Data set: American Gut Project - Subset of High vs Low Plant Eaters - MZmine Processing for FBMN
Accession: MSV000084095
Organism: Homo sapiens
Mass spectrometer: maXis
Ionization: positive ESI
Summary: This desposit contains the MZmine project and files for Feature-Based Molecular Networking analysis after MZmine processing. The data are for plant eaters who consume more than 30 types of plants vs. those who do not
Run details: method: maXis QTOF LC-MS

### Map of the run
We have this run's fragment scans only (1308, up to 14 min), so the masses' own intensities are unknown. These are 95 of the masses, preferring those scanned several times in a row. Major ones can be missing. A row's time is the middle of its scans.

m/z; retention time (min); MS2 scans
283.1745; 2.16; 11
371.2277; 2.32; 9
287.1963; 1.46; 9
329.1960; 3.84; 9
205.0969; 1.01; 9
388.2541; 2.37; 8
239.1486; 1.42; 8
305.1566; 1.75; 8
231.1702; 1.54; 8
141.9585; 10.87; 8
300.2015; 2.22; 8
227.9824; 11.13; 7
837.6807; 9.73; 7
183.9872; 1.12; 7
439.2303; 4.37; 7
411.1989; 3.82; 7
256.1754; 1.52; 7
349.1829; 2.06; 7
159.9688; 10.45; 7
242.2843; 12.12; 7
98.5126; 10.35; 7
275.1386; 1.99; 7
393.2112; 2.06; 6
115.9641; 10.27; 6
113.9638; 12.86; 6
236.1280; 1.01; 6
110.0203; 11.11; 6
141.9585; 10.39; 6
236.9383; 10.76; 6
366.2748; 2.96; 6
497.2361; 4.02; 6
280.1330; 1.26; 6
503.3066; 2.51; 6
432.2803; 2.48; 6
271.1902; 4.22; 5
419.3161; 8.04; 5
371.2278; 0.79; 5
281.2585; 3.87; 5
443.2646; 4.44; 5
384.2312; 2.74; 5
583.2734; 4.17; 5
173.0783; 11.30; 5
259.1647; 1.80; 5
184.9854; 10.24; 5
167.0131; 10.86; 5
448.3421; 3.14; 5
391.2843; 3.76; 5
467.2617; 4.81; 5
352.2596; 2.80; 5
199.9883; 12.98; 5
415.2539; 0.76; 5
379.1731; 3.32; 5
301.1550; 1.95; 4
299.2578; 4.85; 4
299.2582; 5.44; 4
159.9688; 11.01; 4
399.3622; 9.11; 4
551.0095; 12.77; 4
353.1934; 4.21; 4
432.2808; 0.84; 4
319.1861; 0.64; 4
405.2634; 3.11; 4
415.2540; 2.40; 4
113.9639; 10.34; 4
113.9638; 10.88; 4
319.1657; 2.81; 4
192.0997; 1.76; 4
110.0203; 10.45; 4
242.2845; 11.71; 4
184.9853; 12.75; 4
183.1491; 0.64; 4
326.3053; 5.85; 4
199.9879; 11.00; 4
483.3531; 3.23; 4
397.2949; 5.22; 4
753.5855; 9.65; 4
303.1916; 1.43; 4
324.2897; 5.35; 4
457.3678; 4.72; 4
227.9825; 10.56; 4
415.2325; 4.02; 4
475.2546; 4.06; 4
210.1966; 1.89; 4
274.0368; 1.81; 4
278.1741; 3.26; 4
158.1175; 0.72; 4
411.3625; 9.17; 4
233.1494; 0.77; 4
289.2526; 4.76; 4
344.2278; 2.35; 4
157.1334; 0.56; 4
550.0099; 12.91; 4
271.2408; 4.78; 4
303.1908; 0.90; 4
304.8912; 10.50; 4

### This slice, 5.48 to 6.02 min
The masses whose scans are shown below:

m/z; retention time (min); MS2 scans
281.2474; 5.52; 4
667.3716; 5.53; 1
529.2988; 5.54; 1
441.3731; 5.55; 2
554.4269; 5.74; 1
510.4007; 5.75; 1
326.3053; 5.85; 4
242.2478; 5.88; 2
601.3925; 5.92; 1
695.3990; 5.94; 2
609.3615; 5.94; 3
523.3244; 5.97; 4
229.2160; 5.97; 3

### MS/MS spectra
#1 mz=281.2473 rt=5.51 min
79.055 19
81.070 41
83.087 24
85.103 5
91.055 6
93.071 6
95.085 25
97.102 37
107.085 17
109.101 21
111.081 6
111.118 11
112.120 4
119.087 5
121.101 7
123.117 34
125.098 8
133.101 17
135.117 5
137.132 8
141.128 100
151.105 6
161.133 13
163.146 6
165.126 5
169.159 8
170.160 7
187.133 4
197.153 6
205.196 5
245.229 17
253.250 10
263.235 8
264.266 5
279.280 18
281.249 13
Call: Composition C18H33O2+; not identified further.
Peak assignments:
281.249 = precursor
205.196 = C15H25+
197.153 = C12H21O2+
169.159 = C11H21O+
141.128 = C9H17O+
137.132 = C10H17+
135.117 = C10H15+
133.101 = C10H13+
123.117 = C9H15+
121.101 = C9H13+
111.118 = C8H15+
111.081 = C7H11O+
109.101 = C8H13+
107.085 = C8H11+
97.102 = C7H13+
95.085 = C7H11+
93.071 = C7H9+
91.055 = C7H7+
83.087 = C6H11+
81.070 = C6H9+
79.055 = C6H7+

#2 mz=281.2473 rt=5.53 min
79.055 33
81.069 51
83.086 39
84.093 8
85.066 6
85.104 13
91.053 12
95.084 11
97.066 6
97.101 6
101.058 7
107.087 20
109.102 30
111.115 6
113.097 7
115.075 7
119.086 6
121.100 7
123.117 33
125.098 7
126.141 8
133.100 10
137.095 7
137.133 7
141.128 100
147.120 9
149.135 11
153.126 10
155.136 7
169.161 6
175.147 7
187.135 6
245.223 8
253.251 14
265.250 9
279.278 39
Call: Composition C18H33O2+; not identified further. A better scan would help confirm this.
Peak assignments:
141.128 = C9H17O+
137.133 = C10H17+
133.100 = C10H13+
123.117 = C9H15+
119.086 = C9H11+
115.075 = C6H11O2+
113.097 = C7H13O+
109.102 = C8H13+
97.101 = C7H13+
83.086 = C6H11+
81.069 = C6H9+
79.055 = C6H7+

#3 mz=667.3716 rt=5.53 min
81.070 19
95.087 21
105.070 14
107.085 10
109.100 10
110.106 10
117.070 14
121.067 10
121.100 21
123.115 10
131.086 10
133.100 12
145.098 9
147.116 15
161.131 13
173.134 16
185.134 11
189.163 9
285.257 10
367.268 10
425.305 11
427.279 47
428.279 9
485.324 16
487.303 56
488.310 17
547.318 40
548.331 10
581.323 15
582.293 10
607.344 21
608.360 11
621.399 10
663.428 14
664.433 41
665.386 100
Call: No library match. No confident formula. Fragments with one fitting formula: 131.086 C10H11+, 117.070 C9H9+, 107.085 C8H11+, 105.070 C8H9+, 81.070 C6H9+.

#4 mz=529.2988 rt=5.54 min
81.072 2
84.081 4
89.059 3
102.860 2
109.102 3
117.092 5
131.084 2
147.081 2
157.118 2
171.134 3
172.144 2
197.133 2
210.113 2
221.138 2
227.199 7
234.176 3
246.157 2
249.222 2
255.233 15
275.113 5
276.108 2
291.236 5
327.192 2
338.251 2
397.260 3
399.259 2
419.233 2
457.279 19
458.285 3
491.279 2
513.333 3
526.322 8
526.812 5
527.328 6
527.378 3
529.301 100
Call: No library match. No confident formula. Fragments with one fitting formula: 172.144 C8H18N3O+, 89.059 C4H9O2+, 84.081 C5H10N+. Often a marker: 84.081 (lysine or pipecolate immonium); isomers are possible.

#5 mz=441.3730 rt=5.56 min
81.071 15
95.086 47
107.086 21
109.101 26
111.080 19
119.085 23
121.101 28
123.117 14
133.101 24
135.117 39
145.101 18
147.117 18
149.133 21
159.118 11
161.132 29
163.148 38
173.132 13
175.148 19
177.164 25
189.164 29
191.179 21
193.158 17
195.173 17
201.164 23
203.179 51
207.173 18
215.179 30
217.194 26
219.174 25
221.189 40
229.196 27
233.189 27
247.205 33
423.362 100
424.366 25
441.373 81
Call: Composition C30H49O2+; not identified further. Likely class: Prenol lipids.
Peak assignments:
441.373 = precursor
423.362 = C30H47O+
247.205 = C17H27O+
233.189 = C16H25O+
229.196 = C17H25+
221.189 = C15H25O+
219.174 = C15H23O+
215.179 = C16H23+
201.164 = C15H21+
193.158 = C13H21O+
191.179 = C14H23+
189.164 = C14H21+
177.164 = C13H21+
175.148 = C13H19+
173.132 = C13H17+
163.148 = C12H19+
161.132 = C12H17+
159.118 = C12H15+
149.133 = C11H17+
147.117 = C11H15+
145.101 = C11H13+
135.117 = C10H15+
133.101 = C10H13+
123.117 = C9H15+
121.101 = C9H13+
119.085 = C9H11+
111.080 = C7H11O+
109.101 = C8H13+
107.086 = C8H11+
95.086 = C7H11+
81.071 = C6H9+

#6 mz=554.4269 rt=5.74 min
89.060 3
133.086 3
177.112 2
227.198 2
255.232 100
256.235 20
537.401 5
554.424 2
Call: [M+NH4]+ of C28H56O9; probably CCCCCCCCCCCCCC(=O)OCCOCCOCCOCCOCCOCCOCCO or a near isomer. Likely class: Fatty Acyls.
Peak assignments:
554.424 = precursor
537.401 = C28H57O9+
255.232 = C16H31O2+

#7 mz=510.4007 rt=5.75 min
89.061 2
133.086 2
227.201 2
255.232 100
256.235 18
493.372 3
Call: [M+NH4]+ of C26H52O8; a weak lead is CCCCCCCCCCCCCC(=O)OCCOCCOCCOCCOCCOCCO or something close to it. Likely class: Fatty Acyls.
Peak assignments:
255.232 = C16H31O2+

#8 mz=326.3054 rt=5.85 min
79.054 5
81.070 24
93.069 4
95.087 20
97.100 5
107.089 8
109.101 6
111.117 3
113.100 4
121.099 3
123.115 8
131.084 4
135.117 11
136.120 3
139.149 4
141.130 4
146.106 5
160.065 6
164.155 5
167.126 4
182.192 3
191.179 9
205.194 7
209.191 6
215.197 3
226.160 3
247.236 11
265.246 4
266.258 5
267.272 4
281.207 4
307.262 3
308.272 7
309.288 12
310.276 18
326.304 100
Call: Composition C20H40NO2+; not identified further.

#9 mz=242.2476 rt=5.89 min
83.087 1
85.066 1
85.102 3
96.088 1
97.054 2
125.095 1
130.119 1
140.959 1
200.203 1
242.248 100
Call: Tentative composition C15H32NO+. A better scan would help confirm this.

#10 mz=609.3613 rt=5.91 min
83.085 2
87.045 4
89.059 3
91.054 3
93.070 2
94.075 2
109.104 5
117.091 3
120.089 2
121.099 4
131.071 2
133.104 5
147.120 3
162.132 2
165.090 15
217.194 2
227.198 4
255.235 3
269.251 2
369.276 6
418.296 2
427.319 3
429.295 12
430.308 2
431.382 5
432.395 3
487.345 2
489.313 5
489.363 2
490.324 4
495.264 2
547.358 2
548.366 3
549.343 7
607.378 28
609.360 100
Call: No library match. No confident formula. Fragments with one fitting formula: 131.071 C6H11O3+, 117.091 C6H13O2+, 93.070 C7H9+, 91.054 C7H7+.

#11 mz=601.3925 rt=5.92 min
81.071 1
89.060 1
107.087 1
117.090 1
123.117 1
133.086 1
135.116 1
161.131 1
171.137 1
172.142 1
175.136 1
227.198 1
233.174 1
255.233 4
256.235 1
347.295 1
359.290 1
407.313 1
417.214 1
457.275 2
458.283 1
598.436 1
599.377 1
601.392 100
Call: C30H58NaO10+; most likely C30H58O10 as [M+Na]+. No structure assigned.

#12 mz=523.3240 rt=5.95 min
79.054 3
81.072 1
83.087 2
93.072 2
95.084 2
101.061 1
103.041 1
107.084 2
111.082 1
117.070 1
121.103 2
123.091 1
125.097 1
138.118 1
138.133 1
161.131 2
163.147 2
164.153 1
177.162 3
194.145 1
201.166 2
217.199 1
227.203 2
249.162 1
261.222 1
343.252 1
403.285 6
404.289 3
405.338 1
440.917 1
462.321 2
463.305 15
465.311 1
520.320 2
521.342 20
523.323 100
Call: Tentative composition C27H48NaO8+.
Peak assignments:
523.323 = precursor
405.338 = C26H45O3+
403.285 = C25H39O4+
261.222 = C18H29O+
125.097 = C8H13O+
117.070 = C9H9+
79.054 = C6H7+
Ranked candidates for C27H48O8 [M+Na]+:
2,3-diacetyloxypropyl 12-acetyloxyoctadecanoate, CCCCCCC(CCCCCCCCCCC(=O)OCC(COC(C)=O)OC(C)=O)OC(C)=O: 31%
other: 69%

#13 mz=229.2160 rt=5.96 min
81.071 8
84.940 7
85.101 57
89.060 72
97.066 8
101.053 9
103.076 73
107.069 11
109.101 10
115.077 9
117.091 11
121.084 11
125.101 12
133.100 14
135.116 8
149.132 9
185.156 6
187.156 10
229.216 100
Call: C14H29O2+; most likely C14H28O2 as [M+H]+. No structure assigned. Likely class: Fatty Acyls. A better scan would help confirm this.
Peak assignments:
229.216 = precursor
149.132 = C11H17+
117.091 = C6H13O2+
109.101 = C8H13+
103.076 = C5H11O2+
85.101 = C6H13+
Ranked candidates for C14H28O2 [M+H]+:
Ethyl dodecanoate, CCCCCCCCCCCC(=O)OCC: 7%
Myristic acid, CCCCCCCCCCCCCC(=O)O: 7%
other: 86%

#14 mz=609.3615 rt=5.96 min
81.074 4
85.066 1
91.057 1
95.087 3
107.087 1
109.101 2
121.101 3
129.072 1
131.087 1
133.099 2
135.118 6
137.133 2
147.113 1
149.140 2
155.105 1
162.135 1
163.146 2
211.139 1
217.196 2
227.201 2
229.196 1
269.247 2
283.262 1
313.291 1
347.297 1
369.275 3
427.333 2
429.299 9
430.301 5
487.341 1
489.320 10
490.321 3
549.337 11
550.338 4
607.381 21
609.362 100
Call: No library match. No confident formula. Mass differences fit C6H12O6 to 429.299. Fragments with one fitting formula: 149.140 C5H17N4O+, 147.113 C6H15N2O2+, 137.133 C10H17+, 121.101 C9H13+, 109.101 C8H13+.

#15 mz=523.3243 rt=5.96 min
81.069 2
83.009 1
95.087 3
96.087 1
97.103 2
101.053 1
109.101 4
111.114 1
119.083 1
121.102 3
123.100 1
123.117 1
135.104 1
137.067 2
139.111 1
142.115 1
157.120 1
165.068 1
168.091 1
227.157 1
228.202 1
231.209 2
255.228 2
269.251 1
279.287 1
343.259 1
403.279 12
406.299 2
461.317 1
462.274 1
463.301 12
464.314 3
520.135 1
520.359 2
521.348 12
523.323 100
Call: C27H48NaO8+; most likely C27H48O8 as [M+Na]+. No structure assigned.

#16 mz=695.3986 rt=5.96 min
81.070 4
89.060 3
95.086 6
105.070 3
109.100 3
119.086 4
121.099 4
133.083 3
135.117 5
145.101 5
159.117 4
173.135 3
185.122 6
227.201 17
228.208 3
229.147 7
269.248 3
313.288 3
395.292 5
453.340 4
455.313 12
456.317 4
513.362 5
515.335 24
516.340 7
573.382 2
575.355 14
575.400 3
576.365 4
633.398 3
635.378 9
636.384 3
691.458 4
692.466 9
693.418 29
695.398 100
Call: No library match. No confident formula. Mass differences fit C2H4O2 to 635.378, C6H12O6 to 515.335. Fragments with one fitting formula: 159.117 C12H15+, 145.101 C11H13+, 135.117 C10H15+, 119.086 C9H11+, 105.070 C8H9+, 95.086 C7H11+, 89.060 C4H9O2+, 81.070 C6H9+.

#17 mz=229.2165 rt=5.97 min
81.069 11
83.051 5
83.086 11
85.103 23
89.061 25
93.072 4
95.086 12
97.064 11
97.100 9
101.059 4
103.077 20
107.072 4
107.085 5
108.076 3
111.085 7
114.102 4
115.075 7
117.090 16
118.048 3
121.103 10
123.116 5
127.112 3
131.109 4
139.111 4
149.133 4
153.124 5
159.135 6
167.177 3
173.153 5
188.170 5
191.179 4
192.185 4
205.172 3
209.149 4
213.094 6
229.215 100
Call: Composition C14H29O2+; not identified further. A better scan would help confirm this.

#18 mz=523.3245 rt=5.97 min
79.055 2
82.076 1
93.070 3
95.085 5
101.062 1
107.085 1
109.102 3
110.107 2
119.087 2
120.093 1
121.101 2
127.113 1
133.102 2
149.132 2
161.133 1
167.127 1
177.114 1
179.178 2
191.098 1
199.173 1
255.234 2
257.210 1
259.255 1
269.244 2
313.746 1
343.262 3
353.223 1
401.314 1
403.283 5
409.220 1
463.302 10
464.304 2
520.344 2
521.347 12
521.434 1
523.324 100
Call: Tentative composition C27H48NaO8+.
Peak assignments:
523.324 = precursor
463.302 = C25H44NaO6+
409.220 = C20H34NaO7+
343.262 = C21H36NaO2+
161.133 = C12H17+
149.132 = C11H17+
133.102 = C10H13+
121.101 = C9H13+
109.102 = C8H13+
107.085 = C8H11+
95.085 = C7H11+
93.070 = C7H9+
79.055 = C6H7+
Ranked candidates for C27H48O8 [M+Na]+:
2,3-diacetyloxypropyl 12-acetyloxyoctadecanoate, CCCCCCC(CCCCCCCCCCC(=O)OCC(COC(C)=O)OC(C)=O)OC(C)=O: 21%
other: 79%

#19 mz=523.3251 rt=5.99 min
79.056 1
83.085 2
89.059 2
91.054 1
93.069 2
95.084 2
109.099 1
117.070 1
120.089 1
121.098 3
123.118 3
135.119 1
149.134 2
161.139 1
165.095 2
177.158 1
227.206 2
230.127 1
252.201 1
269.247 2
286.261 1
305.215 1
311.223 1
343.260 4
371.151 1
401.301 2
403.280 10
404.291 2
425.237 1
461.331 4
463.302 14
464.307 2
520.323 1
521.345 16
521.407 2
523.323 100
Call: Tentative composition C27H48NaO8+. A better scan would help confirm this.

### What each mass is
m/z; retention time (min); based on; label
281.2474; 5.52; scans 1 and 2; C18H33O2+
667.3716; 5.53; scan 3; unassigned
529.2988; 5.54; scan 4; unassigned
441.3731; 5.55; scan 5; C30H49O2+
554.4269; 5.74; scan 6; likely CCCCCCCCCCCCCC(=O)OCCOCCOCCOCCOCCOCCOCCO or an isomer, C28H56O9 [M+NH4]+, usually a lab contaminant
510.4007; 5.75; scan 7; tentatively CCCCCCCCCCCCCC(=O)OCCOCCOCCOCCOCCOCCO or an isomer, C26H52O8 [M+NH4]+, usually a lab contaminant
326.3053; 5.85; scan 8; probably C20H40NO2+
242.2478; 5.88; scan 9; tentatively C15H32NO+
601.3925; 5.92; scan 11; probably C30H58O10 [M+Na]+
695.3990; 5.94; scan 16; unassigned
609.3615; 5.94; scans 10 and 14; unassigned
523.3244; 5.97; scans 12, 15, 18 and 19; probably C27H48O8 [M+Na]+
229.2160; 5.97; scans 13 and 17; probably C14H28O2 [M+H]+